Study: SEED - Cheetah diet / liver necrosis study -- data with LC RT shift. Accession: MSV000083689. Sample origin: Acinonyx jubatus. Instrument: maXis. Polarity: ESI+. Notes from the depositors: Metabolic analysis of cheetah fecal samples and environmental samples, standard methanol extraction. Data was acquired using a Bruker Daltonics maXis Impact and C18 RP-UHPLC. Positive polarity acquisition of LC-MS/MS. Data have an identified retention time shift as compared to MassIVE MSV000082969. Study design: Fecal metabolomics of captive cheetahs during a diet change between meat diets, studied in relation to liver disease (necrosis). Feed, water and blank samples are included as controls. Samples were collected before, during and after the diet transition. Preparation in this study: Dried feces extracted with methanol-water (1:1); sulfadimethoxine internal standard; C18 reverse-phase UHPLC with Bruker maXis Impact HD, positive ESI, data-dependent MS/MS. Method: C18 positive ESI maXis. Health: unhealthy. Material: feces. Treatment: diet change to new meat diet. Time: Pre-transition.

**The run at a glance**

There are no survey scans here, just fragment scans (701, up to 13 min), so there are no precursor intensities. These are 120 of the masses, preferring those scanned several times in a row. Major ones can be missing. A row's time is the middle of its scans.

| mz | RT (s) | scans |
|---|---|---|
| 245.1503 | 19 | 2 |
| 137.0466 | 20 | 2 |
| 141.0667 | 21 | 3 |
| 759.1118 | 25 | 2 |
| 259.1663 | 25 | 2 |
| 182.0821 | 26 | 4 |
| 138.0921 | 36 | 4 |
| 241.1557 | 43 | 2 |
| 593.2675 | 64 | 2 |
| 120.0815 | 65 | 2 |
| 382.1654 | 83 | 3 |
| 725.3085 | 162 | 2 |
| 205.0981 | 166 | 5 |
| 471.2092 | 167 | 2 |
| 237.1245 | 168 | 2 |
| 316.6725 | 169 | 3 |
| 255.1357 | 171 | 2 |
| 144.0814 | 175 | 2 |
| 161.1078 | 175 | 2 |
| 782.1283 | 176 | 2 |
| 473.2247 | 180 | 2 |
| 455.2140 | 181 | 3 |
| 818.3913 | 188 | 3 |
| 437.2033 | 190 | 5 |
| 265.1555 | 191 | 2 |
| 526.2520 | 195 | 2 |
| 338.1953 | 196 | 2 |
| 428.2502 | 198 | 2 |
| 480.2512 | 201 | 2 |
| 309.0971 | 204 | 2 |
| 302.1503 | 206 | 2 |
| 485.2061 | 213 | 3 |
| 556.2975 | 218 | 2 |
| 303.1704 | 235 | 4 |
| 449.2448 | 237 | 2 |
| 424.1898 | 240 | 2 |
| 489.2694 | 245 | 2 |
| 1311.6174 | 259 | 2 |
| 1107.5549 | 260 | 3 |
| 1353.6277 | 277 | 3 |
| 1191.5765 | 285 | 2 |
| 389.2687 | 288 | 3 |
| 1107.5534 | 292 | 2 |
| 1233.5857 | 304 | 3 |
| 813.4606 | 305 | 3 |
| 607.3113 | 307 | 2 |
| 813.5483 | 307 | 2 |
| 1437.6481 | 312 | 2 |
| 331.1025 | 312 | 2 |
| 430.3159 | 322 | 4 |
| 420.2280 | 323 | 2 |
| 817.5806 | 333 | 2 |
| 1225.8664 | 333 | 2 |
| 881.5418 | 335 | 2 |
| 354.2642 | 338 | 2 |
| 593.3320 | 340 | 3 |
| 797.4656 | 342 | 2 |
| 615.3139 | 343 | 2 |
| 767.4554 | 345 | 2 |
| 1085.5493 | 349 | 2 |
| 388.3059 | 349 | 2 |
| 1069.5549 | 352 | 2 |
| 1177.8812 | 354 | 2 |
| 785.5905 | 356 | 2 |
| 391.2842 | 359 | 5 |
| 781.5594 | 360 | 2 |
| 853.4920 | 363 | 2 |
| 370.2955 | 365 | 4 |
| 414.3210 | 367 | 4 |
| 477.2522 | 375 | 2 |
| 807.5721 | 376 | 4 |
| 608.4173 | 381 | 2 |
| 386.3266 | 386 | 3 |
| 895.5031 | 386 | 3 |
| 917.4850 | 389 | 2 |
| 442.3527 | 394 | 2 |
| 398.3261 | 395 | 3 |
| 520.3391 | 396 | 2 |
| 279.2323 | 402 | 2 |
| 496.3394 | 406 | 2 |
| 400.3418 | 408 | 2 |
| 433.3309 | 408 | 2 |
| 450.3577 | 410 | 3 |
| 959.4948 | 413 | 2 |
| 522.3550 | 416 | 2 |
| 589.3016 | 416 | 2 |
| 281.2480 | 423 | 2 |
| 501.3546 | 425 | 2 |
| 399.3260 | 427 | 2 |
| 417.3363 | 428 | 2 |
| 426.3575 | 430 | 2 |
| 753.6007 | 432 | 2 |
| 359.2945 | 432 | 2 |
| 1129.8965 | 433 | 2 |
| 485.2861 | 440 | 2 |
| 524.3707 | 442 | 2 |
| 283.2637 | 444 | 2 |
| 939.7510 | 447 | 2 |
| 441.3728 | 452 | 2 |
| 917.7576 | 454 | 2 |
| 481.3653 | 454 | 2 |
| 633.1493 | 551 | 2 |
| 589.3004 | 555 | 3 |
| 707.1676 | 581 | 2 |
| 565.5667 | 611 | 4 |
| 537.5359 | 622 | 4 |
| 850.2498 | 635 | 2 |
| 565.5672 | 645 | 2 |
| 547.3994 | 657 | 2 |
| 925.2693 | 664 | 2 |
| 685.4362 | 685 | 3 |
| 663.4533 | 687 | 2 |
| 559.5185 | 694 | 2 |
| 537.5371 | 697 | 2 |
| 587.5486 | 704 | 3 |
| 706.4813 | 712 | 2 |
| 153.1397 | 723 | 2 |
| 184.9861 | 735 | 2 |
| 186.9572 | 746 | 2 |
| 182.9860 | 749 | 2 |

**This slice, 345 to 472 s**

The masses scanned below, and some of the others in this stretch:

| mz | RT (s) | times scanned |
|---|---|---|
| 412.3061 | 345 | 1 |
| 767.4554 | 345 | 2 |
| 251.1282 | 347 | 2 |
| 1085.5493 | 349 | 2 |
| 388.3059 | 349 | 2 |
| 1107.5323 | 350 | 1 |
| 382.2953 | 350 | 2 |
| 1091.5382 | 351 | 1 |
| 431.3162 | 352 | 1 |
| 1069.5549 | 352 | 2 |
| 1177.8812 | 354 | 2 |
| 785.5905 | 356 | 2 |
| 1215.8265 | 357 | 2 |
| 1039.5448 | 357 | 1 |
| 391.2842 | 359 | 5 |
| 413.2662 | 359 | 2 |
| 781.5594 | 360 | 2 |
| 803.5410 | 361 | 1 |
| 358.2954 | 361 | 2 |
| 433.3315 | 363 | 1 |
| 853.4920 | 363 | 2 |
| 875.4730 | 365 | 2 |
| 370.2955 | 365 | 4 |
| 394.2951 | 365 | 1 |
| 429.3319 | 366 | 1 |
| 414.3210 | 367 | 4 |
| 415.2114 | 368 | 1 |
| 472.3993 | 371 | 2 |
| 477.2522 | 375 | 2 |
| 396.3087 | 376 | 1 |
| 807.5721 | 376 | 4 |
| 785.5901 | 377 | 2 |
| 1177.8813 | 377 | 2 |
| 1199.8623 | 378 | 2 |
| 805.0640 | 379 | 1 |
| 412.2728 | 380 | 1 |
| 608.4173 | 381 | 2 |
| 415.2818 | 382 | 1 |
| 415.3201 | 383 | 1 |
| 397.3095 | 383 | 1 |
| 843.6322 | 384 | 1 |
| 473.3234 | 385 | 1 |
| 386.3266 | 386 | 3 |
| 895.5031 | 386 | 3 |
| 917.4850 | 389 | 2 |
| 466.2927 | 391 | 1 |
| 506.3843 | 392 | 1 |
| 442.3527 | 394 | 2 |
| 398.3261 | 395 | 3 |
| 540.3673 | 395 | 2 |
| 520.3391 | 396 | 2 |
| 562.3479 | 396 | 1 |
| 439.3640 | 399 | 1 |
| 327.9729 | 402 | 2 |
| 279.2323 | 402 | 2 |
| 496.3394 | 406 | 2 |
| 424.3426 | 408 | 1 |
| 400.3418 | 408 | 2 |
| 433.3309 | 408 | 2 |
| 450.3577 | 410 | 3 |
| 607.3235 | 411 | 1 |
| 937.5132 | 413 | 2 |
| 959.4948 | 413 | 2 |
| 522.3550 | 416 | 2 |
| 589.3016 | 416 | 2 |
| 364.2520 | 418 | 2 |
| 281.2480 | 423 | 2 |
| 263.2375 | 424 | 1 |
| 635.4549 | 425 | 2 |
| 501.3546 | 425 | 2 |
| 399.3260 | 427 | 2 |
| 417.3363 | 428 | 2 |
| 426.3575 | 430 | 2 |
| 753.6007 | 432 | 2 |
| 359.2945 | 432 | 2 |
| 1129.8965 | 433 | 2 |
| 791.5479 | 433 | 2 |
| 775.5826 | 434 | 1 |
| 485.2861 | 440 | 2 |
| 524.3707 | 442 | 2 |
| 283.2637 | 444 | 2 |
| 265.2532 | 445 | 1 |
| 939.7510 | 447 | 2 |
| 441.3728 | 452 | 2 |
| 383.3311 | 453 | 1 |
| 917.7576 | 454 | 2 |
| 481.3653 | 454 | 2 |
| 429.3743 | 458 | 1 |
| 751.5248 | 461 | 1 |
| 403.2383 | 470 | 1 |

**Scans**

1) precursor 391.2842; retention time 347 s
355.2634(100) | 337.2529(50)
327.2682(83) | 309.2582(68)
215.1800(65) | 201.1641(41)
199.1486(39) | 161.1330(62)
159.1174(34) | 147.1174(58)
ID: Level 2: 12-Ketolithocholic acid | C24H38O4 | [M+H]+ | C(CC(=O)O)C(C)C1CCC2C3CCC4CC(O)CCC4(C)C3CC(=O)C12C A positional isomer or stereoisomer could give the same spectrum.
Fragment ions: 147.1174 = C11H15+; 159.1174 = C12H15+; 161.1330 = C12H17+; 199.1486 = C15H19+ (loss of C9H20O4); 201.1641 = C15H21+ (loss of C9H18O4); 215.1800 = C16H23+ (loss of C8H16O4); 309.2582 = C23H33+; 327.2682 = C23H35O+ (loss of CH2O2 + H2O); 337.2529 = C24H33O+ (loss of 3 H2O); 355.2634 = C24H35O2+ (loss of 2 H2O)

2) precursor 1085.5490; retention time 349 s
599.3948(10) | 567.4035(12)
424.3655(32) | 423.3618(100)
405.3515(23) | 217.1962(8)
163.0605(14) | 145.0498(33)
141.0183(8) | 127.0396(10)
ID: Likely CC1=C(O)C(=O)CC(OC2CC(C)(C)CC3C4=CCC5C6(C)CCC(OC7OC(C(=O)O)C(O)C(O)C7OC7OC(CO)C(O)C(O)C7OC7OC(CO)C(O)C(O)C7O)C(C)(CO)C6CCC5(C)C4(C)CCC23C)O1 or a close isomer (C54H84O22, [M+H]+). Confidence 0.70. Likely class: Prenol lipids.
Fragment ions: 127.0396 = C6H7O3+; 141.0183 = C6H5O4+; 145.0498 = C6H9O4+; 163.0605 = C6H11O5+; 217.1962 = C16H25+; 405.3515 = C30H45+; 423.3618 = C30H47O+; 599.3948 = C36H55O7+

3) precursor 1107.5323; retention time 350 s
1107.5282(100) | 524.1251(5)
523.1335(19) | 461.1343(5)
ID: Elutes with scan 2, and the two masses fit one molecule, C54H84O22, as [M+H]+ there and [M+Na]+ here. So this ion is probably C54H84NaO22+.

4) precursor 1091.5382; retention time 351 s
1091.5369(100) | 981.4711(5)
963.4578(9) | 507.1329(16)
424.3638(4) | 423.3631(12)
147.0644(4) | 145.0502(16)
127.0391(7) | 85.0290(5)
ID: Likely Soyasaponin bg, CC1=C(O)C(=O)CC(OC2CC(C)(C)CC3C4=CCC5C6(C)CCC(OC7OC(C(=O)O)C(O)C(O)C7OC7OC(CO)C(O)C(O)C7OC7OC(C)C(O)C(O)C7O)C(C)(CO)C6CCC5(C)C4(C)CCC23C)O1 or a close isomer (C54H84O21, [M+Na]+). This scan alone may not settle the call. Confidence 0.74.
Fragment ions: 85.0290 = C4H5O2+; 127.0391 = C6H7O3+; 145.0502 = C6H9O4+; 147.0644 = C6H11O4+; 1091.5369 = precursor

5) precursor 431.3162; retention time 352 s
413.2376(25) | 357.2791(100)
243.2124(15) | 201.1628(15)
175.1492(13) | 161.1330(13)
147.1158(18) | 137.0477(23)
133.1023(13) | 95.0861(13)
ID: Ion formula probably C27H43O4+. Confidence 0.65.
Fragment ions: 95.0861 = C7H11+; 133.1023 = C10H13+; 161.1330 = C12H17+; 175.1492 = C13H19+; 201.1628 = C15H21+; 243.2124 = C18H27+ (loss of C9H16O4); 357.2791 = C24H37O2+ (loss of C3H6O2)

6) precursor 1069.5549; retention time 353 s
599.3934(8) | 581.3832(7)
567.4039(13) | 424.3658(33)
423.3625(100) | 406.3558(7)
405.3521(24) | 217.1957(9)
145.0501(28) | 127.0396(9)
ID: Appears at about the same time as scan 4, and the two masses fit one molecule, C54H84O21, as [M+Na]+ there and [M+H]+ here. Likely Soyasaponin bg, CC1=C(O)C(=O)CC(OC2CC(C)(C)CC3C4=CCC5C6(C)CCC(OC7OC(C(=O)O)C(O)C(O)C7OC7OC(CO)C(O)C(O)C7OC7OC(C)C(O)C(O)C7O)C(C)(CO)C6CCC5(C)C4(C)CCC23C)O1 or a close isomer (C54H84O21, [M+H]+). Confidence 0.72.
Fragment ions: 127.0396 = C6H7O3+; 145.0501 = C6H9O4+; 217.1957 = C16H25+; 405.3521 = C30H45+; 423.3625 = C30H47O+; 599.3934 = C36H55O7+

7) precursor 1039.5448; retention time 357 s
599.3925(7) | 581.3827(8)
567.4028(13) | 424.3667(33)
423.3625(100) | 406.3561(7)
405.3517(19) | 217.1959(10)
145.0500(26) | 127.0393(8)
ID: Likely 3-Rha(1-2)Ara(1-2)GluA-22-DDMP Soyasaponenol B (NMR), CC1=C(O)C(=O)CC(OC2CC(C)(C)CC3C4=CCC5C6(C)CCC(OC7OC(C(=O)O)C(O)C(O)C7OC7OCC(O)C(O)C7OC7OC(C)C(O)C(O)C7O)C(C)(CO)C6CCC5(C)C4(C)CCC23C)O1 or a close isomer (C53H82O20, [M+H]+). Confidence 0.80. Likely class: Organooxygen compounds.
Fragment ions: 127.0393 = C6H7O3+; 145.0500 = C6H9O4+; 217.1959 = C16H25+; 405.3517 = C30H45+; 423.3625 = C30H47O+; 581.3827 = C36H53O6+; 599.3925 = C36H55O7+

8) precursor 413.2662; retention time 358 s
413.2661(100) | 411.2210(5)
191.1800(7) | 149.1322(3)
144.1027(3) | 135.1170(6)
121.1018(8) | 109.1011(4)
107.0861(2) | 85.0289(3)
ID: Comes out with scan 1, and the two masses fit one molecule, C24H38O4, as [M+H]+ there and [M+Na]+ here. [M+Na]+ of C24H38O4; a weak lead is 12-Ketolithocholic acid, CC(CCC(=O)O)C1CCC2C3CCC4CC(O)CCC4(C)C3CC(=O)C12C or something close to it. Confidence 0.64. Likely class: Steroids and steroid derivatives.
Fragment ions: 85.0289 = C4H5O2+; 107.0861 = C8H11+; 109.1011 = C8H13+; 121.1018 = C9H13+; 135.1170 = C10H15+; 149.1322 = C11H17+; 191.1800 = C14H23+; 413.2661 = precursor
Chance of each structure for C24H38O4 [M+Na]+: 12-Ketolithocholic acid, CC(CCC(=O)O)C1CCC2C3CCC4CC(O)CCC4(C)C3CC(=O)C12C 46%; CC(CCC(=O)O)C1CCC2C3CC(=O)C4CC(O)CCC4(C)C3CCC12C 6%; 3a,7k-chenodeoxy-cholic-acid, CC(CCC(=O)O)C1CCC2C3C(=O)CC4CC(O)CCC4(C)C3CCC12C 5%; 7beta-Hydroxy-12-oxo-5beta-cholan-24-oic Acid, CC(CCC(=O)O)C1CCC2C3C(O)CC4CCCCC4(C)C3CC(=O)C12C 4%; 3beta-Hydroxy-11-oxo-5beta-cholan-24-oic Acid, CC(CCC(=O)O)C1CCC2C3CCC4CC(O)CCC4(C)C3C(=O)CC12C 4%; other 35%

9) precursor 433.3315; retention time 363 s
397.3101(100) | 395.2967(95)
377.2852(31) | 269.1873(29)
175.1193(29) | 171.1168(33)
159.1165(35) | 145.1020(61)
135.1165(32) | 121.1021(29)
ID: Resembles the [M+H-H2O]+ spectrum of a known compound (CC(CCCC(C)C1CCC2C3C(O)CC4CC(O)C(O)CC4(C)C3CC(O)C12C)C(=O)O, m/z 449.3262); the precursor differs by -O. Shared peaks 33, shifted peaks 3. Ion formula C27H45O4+. The formula is firmer than the structure.
Fragment ions: 121.1021 = C9H13+; 145.1020 = C11H13+; 159.1165 = C12H15+; 171.1168 = C13H15+; 397.3101 = C27H41O2+ (loss of 2 H2O)

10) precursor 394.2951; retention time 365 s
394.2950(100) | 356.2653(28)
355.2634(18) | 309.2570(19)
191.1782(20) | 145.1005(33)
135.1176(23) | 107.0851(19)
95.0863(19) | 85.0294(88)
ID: Ion formula probably C23H40NO4+. Confidence 0.76.
Fragment ions: 85.0294 = C4H5O2+; 95.0863 = C7H11+; 107.0851 = C8H11+; 135.1176 = C10H15+; 145.1005 = C11H13+; 394.2950 = precursor

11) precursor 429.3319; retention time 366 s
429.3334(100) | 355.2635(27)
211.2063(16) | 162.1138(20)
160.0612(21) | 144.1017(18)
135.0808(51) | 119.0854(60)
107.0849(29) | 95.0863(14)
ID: Ion formula probably C23H45N2O5+. This ion alone may not settle the call. Confidence 0.78.
Fragment ions: 95.0863 = C7H11+; 107.0849 = C8H11+; 119.0854 = C9H11+; 135.0808 = C9H11O+; 144.1017 = C7H14NO2+; 160.0612 = C6H10NO4+; 162.1138 = C7H16NO3+; 211.2063 = C14H27O+; 429.3334 = precursor

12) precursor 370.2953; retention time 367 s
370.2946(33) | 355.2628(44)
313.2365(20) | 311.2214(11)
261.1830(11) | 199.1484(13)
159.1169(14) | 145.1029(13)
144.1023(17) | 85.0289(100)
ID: Fragments are those of a acylcarnitine. Mass fits CAR 14:1, C21H39NO4, as [M+H]+.
Fragment ions: 85.0289 = C4H5O2+; 144.1023 = C7H14NO2+; 145.1029 = C11H13+; 159.1169 = C12H15+; 199.1484 = C15H19+; 311.2214 = C18H31O4+ (loss of C3H9N); 313.2365 = C18H33O4+ (loss of C3H7N); 370.2946 = precursor

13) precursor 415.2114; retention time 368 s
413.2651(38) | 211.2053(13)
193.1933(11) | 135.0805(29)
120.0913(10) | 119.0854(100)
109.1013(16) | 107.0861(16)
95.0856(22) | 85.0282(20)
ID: Ion formula probably C22H32NaO6+. Confidence 0.60.
Fragment ions: 85.0282 = C4H5O2+; 95.0856 = C7H11+; 107.0861 = C8H11+; 109.1013 = C8H13+; 119.0854 = C9H11+; 135.0805 = C9H11O+; 211.2053 = C14H27O+

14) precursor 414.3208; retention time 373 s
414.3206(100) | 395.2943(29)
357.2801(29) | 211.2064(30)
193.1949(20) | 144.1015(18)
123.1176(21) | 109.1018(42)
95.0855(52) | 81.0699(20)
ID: Ion formula probably C23H44NO5+. Confidence 0.53.
Fragment ions: 81.0699 = C6H9+; 95.0855 = C7H11+; 109.1018 = C8H13+; 123.1176 = C9H15+; 144.1015 = C7H14NO2+; 193.1949 = C14H25+; 211.2064 = C14H27O+; 414.3206 = precursor

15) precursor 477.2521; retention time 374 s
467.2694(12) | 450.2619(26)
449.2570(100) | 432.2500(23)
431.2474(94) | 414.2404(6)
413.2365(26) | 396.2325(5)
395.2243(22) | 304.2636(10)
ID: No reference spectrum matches. Formula: undetermined. Neutral losses: CO to 449.2570, CH2O2 to 431.2474, CH2O2 + H2O to 413.2365.

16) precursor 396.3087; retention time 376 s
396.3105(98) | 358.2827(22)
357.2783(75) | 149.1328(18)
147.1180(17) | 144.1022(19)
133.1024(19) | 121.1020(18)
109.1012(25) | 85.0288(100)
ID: Level 3: CAR 16:2 | C23H41NO4 | [M+H]+.
Fragment ions: 85.0288 = C4H5O2+; 109.1012 = C8H13+; 121.1020 = C9H13+; 133.1024 = C10H13+; 144.1022 = C7H14NO2+; 147.1180 = C11H15+; 149.1328 = C11H17+; 396.3105 = precursor

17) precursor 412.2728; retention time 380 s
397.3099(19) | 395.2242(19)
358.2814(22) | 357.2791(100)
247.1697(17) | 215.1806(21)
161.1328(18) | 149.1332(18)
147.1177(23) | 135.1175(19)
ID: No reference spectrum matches. Formula: undetermined. Low-mass fragments fit 161.1328 C12H17+, 149.1332 C11H17+, 147.1177 C11H15+, 135.1175 C10H15+.

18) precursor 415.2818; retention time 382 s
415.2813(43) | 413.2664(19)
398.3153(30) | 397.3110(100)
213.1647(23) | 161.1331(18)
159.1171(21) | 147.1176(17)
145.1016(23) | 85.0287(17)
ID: Composition C24H40NaO4+; not identified further. Confidence 1.00. Likely class: Steroids and steroid derivatives.
Fragment ions: 85.0287 = C4H5O2+; 145.1016 = C11H13+; 147.1176 = C11H15+; 159.1171 = C12H15+; 161.1331 = C12H17+; 213.1647 = C16H21+; 415.2813 = precursor

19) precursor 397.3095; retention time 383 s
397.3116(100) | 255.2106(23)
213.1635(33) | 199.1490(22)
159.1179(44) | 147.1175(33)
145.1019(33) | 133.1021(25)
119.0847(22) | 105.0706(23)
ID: Ion C27H41O2+, likely [M+H-2H2O]+ of C27H44O4; structure open. Confidence 0.77.
Fragment ions: 105.0706 = C8H9+; 119.0847 = C9H11+; 133.1021 = C10H13+; 145.1019 = C11H13+; 147.1175 = C11H15+; 159.1179 = C12H15+; 199.1490 = C15H19+ (loss of C12H22O2); 213.1635 = C16H21+ (loss of C11H20O2); 255.2106 = C19H27+ (loss of C8H14O2); 397.3116 = precursor

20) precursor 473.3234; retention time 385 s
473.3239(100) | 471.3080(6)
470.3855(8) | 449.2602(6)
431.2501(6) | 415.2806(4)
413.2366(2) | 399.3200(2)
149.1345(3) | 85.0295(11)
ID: Composition C27H46NaO5+; not identified further. This scan alone may not settle the call.

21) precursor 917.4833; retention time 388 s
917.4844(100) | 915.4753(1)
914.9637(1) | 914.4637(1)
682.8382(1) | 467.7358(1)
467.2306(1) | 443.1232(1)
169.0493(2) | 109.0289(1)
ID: Ion formula probably C47H74NaO16+. This scan alone may not settle the call.

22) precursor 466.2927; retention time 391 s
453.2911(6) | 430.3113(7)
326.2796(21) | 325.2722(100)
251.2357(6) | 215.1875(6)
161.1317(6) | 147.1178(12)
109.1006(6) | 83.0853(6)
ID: Fragments are those of a lysophosphatidylethanolamine. Mass fits LPE 17:1, C22H44NO7P, as [M+H]+. Double-bond position and branching are not determined.
Fragment ions: 83.0853 = C6H11+; 109.1006 = C8H13+; 147.1178 = C11H15+; 161.1317 = C12H17+; 325.2722 = C20H37O3+ (loss of C2H8NO4P)

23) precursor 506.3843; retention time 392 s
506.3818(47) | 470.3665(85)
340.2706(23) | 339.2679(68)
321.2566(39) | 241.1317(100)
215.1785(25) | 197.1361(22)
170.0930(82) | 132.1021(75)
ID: Likely leucinodeoxycholic acid, CC(C)CC(NC(=O)CCC(C)C1CCC2C3CCC4CC(O)CCC4(C)C3CC(O)C12C)C(=O)O or a close isomer (C30H51NO5, [M+H]+). Confidence 0.71. Likely class: Steroids and steroid derivatives. This scan alone may not settle the call.
Fragment ions: 132.1021 = C6H14NO2+; 215.1785 = C16H23+; 470.3665 = C30H48NO3+ (loss of 2 H2O); 506.3818 = precursor

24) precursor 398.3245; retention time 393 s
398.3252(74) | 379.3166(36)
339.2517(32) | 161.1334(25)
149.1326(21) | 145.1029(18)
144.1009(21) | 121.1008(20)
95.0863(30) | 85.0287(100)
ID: Fragments are those of a acylcarnitine. Mass fits CAR 16:1, C23H43NO4, as [M+H]+.
Fragment ions: 85.0287 = C4H5O2+; 95.0863 = C7H11+; 121.1008 = C9H13+; 145.1029 = C11H13+; 149.1326 = C11H17+; 161.1334 = C12H17+; 339.2517 = C20H35O4+ (loss of C3H9N); 398.3252 = precursor

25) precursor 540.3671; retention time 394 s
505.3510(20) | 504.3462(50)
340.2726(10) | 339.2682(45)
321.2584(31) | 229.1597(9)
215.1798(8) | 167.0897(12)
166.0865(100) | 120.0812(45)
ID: [M+H]+ of C33H49NO5, probably Phe-DCA, CC(CCC(=O)NC(Cc1ccccc1)C(=O)O)C1CCC2C3CCC4CC(O)CCC4(C)C3CC(O)C12C. Confidence 0.73.
Fragment ions: 120.0812 = C8H10N+ phenylalanine immonium; 166.0865 = C9H12NO2+ (piece *NC(Cc1ccccc1)C(=O)O); 215.1798 = C16H23+; 229.1597 = C16H21O+; 321.2584 = C24H33+; 339.2682 = C24H35O+; 504.3462 = C33H46NO3+ (loss of 2 H2O)
Chance of each structure for C33H49NO5 [M+H]+: Phe-DCA, CC(CCC(=O)NC(Cc1ccccc1)C(=O)O)C1CCC2C3CCC4CC(O)CCC4(C)C3CC(O)C12C 73%; Phenylalanine conjugated chenodeoxycholic acid, CC(CCC(=O)NC(Cc1ccccc1)C(=O)O)C1CCC2C3C(O)CC4CC(O)CCC4(C)C3CCC12C 4%; other 23%

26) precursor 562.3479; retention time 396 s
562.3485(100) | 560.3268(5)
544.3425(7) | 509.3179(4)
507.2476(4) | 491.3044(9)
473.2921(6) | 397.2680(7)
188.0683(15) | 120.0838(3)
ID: Comes out with scan 25, and together they fit one molecule, C33H49NO5, as [M+H]+ there and [M+Na]+ here. Likely Phe-DCA, CC(CCC(=O)NC(Cc1ccccc1)C(=O)O)C1CCC2C3CCC4CC(O)CCC4(C)C3CC(O)C12C or a close isomer (C33H49NO5, [M+Na]+).

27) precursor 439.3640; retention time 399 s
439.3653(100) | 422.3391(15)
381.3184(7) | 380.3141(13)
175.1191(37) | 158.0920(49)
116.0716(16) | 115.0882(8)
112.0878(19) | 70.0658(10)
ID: Ion C24H47N4O3+, likely [M+H]+ of C24H46N4O3; structure open. Confidence 0.97. Likely class: Carboxylic acids and derivatives.
Fragment ions: 70.0658 = C4H8N+; 112.0878 = C5H10N3+; 115.0882 = C5H11N2O+; 116.0716 = C5H10NO2+; 158.0920 = C6H12N3O2+; 175.1191 = C6H15N4O2+; 380.3141 = C23H42NO3+ (loss of CH5N3); 422.3391 = C24H44N3O3+ (loss of NH3)

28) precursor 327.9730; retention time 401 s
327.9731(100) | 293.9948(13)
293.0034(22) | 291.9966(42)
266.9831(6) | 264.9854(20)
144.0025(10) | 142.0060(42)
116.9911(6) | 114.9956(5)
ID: Ion C9H6Cl2F6NO+, likely [M+H]+ of C9H5Cl2F6NO; structure open. Confidence 0.89.
Fragment ions: 114.9956 = C5H4ClO+; 142.0060 = C6H5ClNO+ (loss of C3HClF6); 264.9854 = C8H4ClF6O+ (loss of CH2ClN); 291.9966 = C9H5ClF6NO+ (loss of HCl); 327.9731 = precursor
Chance of each structure for C9H5Cl2F6NO [M+H]+: 2,5-dichloro-4-(1,1,2,3,3,3-hexafluoropropoxy)aniline, Nc1cc(Cl)c(OC(F)(F)C(F)C(F)(F)F)cc1Cl 48%; Nc1c(Cl)cc(OC(F)(F)C(F)C(F)(F)F)cc1Cl (in silico) 3%; other 49%

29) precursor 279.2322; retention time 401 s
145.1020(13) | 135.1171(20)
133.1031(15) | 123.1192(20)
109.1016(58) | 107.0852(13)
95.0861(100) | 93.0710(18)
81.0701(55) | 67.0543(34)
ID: [M+H]+ of FA 18:3, C18H30O2; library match, given at the level the spectrum supports. (fatty acid).
Fragment ions: 67.0543 = C5H7+; 81.0701 = C6H9+ (loss of C12H22O2); 93.0710 = C7H9+ (loss of C11H22O2); 95.0861 = C7H11+ (loss of C11H20O2); 107.0852 = C8H11+ (loss of C10H20O2); 109.1016 = C8H13+ (loss of C10H18O2); 135.1171 = C10H15+ (loss of C8H16O2); 145.1020 = C11H13+

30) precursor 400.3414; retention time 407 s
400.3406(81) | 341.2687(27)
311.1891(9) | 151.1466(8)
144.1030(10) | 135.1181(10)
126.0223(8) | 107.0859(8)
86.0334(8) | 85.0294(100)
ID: [M+H]+ of CAR 16:0, C23H45NO4 (rule-based lipid annotation). The spectrum gives chain length, not branching or attachment site.
Fragment ions: 85.0294 = C4H5O2+; 107.0859 = C8H11+; 135.1181 = C10H15+; 144.1030 = C7H14NO2+; 341.2687 = C20H37O4+ (loss of C3H9N); 400.3406 = precursor

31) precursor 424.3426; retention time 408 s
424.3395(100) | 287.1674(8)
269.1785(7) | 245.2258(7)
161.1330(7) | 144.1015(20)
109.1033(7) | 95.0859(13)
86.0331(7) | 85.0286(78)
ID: Tentative: CAR 18:2 (C25H45NO4, [M+H]+). Double-bond position and branching are not determined. Class: acylcarnitine.
Fragment ions: 85.0286 = C4H5O2+; 95.0859 = C7H11+; 144.1015 = C7H14NO2+; 161.1330 = C12H17+; 245.2258 = C18H29+ (loss of C7H17NO4); 424.3395 = precursor

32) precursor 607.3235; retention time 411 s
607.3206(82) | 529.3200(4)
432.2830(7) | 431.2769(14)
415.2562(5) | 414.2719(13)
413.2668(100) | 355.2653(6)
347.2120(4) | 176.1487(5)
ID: Ion formula probably C34H48NaO8+. Confidence 0.73.
Fragment ions: 355.2653 = C24H35O2+; 529.3200 = C31H45O7+ (loss of C3H3NaO); 607.3206 = precursor

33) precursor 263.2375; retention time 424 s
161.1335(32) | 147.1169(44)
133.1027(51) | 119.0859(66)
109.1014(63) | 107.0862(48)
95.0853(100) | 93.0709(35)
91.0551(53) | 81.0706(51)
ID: Composition C18H31O+; not identified further. Confidence 1.00. Likely class: Fatty Acyls.
Fragment ions: 81.0706 = C6H9+ (loss of C12H22O); 91.0551 = C7H7+ (loss of C11H24O); 93.0709 = C7H9+ (loss of C11H22O); 95.0853 = C7H11+ (loss of C11H20O); 107.0862 = C8H11+ (loss of C10H20O); 109.1014 = C8H13+ (loss of C10H18O); 119.0859 = C9H11+ (loss of C9H20O); 133.1027 = C10H13+ (loss of C8H18O); 147.1169 = C11H15+ (loss of C7H16O); 161.1335 = C12H17+ (loss of C6H14O)

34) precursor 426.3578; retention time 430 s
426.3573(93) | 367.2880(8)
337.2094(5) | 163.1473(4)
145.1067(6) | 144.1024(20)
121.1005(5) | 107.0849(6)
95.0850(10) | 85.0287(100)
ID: [M+H]+ of CAR 18:1, C25H47NO4 (rule-based lipid annotation).
Fragment ions: 85.0287 = C4H5O2+; 95.0850 = C7H11+; 107.0849 = C8H11+; 121.1005 = C9H13+; 144.1024 = C7H14NO2+; 367.2880 = C22H39O4+ (loss of C3H9N); 426.3573 = precursor

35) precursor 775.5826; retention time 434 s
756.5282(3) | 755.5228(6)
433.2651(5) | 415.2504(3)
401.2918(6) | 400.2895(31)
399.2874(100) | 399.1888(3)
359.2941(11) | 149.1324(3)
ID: Composition C48H80NaO6+; not identified further. Confidence 1.00. Likely class: Steroids and steroid derivatives.

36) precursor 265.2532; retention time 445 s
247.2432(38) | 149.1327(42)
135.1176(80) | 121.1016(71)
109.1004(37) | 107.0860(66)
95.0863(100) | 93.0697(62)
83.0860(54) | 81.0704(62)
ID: Composition C18H33O+; not identified further. Confidence 1.00.
Fragment ions: 81.0704 = C6H9+ (loss of C12H24O); 83.0860 = C6H11+ (loss of C12H22O); 93.0697 = C7H9+ (loss of C11H24O); 95.0863 = C7H11+ (loss of C11H22O); 107.0860 = C8H11+ (loss of C10H22O); 109.1004 = C8H13+ (loss of C10H20O); 121.1016 = C9H13+ (loss of C9H20O); 135.1176 = C10H15+ (loss of C8H18O); 149.1327 = C11H17+ (loss of C7H16O); 247.2432 = C18H31+ (loss of H2O)

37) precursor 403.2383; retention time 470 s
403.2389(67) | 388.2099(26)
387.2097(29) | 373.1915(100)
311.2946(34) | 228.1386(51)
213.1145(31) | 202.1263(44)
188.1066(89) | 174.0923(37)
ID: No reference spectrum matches. Tentative formulas, best first: C18H35N4O4S+ 0.12.

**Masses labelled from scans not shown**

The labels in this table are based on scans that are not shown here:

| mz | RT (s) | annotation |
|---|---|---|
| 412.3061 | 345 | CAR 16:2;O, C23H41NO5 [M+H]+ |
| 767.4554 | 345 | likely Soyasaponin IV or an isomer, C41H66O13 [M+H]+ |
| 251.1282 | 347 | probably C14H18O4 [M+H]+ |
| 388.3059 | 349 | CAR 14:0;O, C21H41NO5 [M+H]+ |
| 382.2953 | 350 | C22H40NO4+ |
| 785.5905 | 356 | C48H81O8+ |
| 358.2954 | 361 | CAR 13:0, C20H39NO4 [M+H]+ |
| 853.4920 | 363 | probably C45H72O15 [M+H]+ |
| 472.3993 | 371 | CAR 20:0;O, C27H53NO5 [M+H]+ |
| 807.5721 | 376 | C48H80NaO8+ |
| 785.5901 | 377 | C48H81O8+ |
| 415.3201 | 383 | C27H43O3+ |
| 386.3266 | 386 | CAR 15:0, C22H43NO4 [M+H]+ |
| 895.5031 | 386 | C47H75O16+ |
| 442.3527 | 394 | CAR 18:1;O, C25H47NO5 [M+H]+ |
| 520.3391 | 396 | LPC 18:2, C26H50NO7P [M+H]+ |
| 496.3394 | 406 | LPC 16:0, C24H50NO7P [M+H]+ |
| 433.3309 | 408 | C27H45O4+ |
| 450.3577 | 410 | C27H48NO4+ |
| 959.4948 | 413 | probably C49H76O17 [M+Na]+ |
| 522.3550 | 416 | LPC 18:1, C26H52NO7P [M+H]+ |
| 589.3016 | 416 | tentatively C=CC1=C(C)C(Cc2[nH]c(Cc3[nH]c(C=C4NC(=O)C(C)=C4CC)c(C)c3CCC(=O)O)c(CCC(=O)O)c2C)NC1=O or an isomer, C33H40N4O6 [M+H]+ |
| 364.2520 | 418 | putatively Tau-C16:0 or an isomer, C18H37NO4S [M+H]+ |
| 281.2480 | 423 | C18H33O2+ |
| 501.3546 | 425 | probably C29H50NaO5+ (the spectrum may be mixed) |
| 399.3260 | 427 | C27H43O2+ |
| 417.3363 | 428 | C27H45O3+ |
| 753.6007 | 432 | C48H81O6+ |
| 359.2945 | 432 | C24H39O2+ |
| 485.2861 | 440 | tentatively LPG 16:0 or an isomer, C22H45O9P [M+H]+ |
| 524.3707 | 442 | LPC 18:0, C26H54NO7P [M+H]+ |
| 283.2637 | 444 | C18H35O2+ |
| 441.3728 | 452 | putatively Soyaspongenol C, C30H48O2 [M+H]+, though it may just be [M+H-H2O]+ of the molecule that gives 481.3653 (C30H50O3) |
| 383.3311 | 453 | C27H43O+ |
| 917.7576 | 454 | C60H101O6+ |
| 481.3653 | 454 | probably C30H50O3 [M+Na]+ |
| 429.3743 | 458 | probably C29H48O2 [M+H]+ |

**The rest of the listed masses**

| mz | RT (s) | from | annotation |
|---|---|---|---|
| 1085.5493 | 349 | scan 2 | likely CC1=C(O)C(=O)CC(OC2CC(C)(C)CC3C4=CCC5C6(C)CCC(OC7OC(C(=O)O)C(O)C(O)C7OC7OC(CO)C(O)C(O)C7OC7OC(CO)C(O)C(O)C7O)C(C)(CO)C6CCC5(C)C4(C)CCC23C)O1 or an isomer, C54H84O22 [M+H]+ |
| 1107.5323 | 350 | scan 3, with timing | probably [M+Na]+ of the molecule that gives 1085.5493 (C54H84O22) |
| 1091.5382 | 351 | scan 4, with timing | probably [M+Na]+ of the molecule that gives 1069.5549 (likely Soyasaponin bg or an isomer) |
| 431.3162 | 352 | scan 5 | tentatively C27H43O4+ |
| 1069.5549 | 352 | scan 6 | likely Soyasaponin bg or an isomer, C54H84O21 [M+H]+ |
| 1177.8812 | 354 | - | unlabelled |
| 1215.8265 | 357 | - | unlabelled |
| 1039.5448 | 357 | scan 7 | likely 3-Rha(1-2)Ara(1-2)GluA-22-DDMP Soyasaponenol B (NMR) or an isomer, C53H82O20 [M+H]+ |
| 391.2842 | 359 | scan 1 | putatively 12-Ketolithocholic acid, C24H38O4 [M+H]+ |
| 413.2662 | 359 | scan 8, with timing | probably [M+Na]+ of the molecule that gives 391.2842 (putatively 12-Ketolithocholic acid) |
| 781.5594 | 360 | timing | probably [2M+H]+ of the molecule that gives 391.2842 (putatively 12-Ketolithocholic acid) |
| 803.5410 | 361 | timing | probably [2M+Na]+ of the molecule that gives 391.2842 (putatively 12-Ketolithocholic acid) |
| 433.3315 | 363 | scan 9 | C27H45O4+ |
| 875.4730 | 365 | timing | probably [M+Na]+ of the molecule that gives 853.4920 (C45H72O15) |
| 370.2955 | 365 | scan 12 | CAR 14:1, C21H39NO4 [M+H]+ |
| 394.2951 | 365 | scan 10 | tentatively C23H40NO4+ |
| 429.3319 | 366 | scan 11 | tentatively C23H45N2O5+ |
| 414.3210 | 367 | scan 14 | tentatively C23H44NO5+ |
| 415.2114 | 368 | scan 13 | tentatively C22H32NaO6+ |
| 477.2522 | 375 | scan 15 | unlabelled |
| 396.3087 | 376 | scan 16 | CAR 16:2, C23H41NO4 [M+H]+ |
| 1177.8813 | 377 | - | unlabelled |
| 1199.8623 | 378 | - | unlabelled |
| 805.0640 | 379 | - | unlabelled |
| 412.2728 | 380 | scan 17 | unlabelled |
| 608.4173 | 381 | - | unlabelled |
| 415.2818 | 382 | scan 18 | C24H40NaO4+ |
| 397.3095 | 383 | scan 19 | probably C27H44O4 [M+H-2H2O]+ |
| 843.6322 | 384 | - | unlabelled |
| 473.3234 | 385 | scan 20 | probably C27H46NaO5+ |
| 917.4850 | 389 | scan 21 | tentatively C47H74NaO16+ |
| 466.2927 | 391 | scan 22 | LPE 17:1, C22H44NO7P [M+H]+ |
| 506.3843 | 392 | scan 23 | likely leucinodeoxycholic acid or an isomer, C30H51NO5 [M+H]+ |
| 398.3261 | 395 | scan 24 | CAR 16:1, C23H43NO4 [M+H]+ |
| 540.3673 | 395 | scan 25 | likely Phe-DCA, C33H49NO5 [M+H]+ |
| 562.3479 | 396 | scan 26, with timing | probably [M+Na]+ of the molecule that gives 540.3673 (likely Phe-DCA) |
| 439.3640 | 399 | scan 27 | probably C24H46N4O3 [M+H]+ |
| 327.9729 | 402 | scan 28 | probably C9H5Cl2F6NO [M+H]+ |
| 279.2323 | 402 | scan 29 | putatively FA 18:3, C18H30O2 [M+H]+ |
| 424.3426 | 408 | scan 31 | tentatively CAR 18:2 or an isomer, C25H45NO4 [M+H]+ |
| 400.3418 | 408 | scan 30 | CAR 16:0, C23H45NO4 [M+H]+ |
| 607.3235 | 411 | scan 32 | tentatively C34H48NaO8+ |
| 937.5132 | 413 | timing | probably [M+H]+ of the molecule that gives 959.4948 (C49H76O17) |
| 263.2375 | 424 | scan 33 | C18H31O+ |
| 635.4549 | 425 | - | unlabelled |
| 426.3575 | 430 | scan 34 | CAR 18:1, C25H47NO4 [M+H]+ |
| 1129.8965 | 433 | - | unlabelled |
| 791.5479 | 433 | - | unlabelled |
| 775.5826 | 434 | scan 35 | C48H80NaO6+ |
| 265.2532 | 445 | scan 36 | C18H33O+ |
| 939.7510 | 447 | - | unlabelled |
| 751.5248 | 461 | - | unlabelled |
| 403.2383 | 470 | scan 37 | unlabelled |

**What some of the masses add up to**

- At 349 s, 2 masses probably come from one molecule, likely CC1=C(O)C(=O)CC(OC2CC(C)(C)CC3C4=CCC5C6(C)CCC(OC7OC(C(=O)O)C(O)C(O)C7OC7OC(CO)C(O)C(O)C7OC7OC(CO)C(O)C(O)C7O)C(C)(CO)C6CCC5(C)C4(C)CCC23C)O1 or an isomer (C54H84O22): 1085.5493 [M+H]+ and 1107.5323 [M+Na]+.
- At 352 s, 2 masses probably come from one molecule, likely Soyasaponin bg or an isomer (C54H84O21): 1069.5549 [M+H]+ and 1091.5382 [M+Na]+.
- At 359 s, 4 masses probably come from one molecule, putatively 12-Ketolithocholic acid (C24H38O4): 391.2842 [M+H]+, 413.2662 [M+Na]+, 781.5594 [2M+H]+ and 803.5410 [2M+Na]+.
- At 363 s, 2 masses probably come from one molecule, C45H72O15: 853.4920 [M+H]+ and 875.4730 [M+Na]+.
- At 395 s, 2 masses probably come from one molecule, likely Phe-DCA (C33H49NO5): 540.3673 [M+H]+ and 562.3479 [M+Na]+.
- At 413 s, 2 masses probably come from one molecule, C49H76O17: 959.4948 [M+Na]+ and 937.5132 [M+H]+.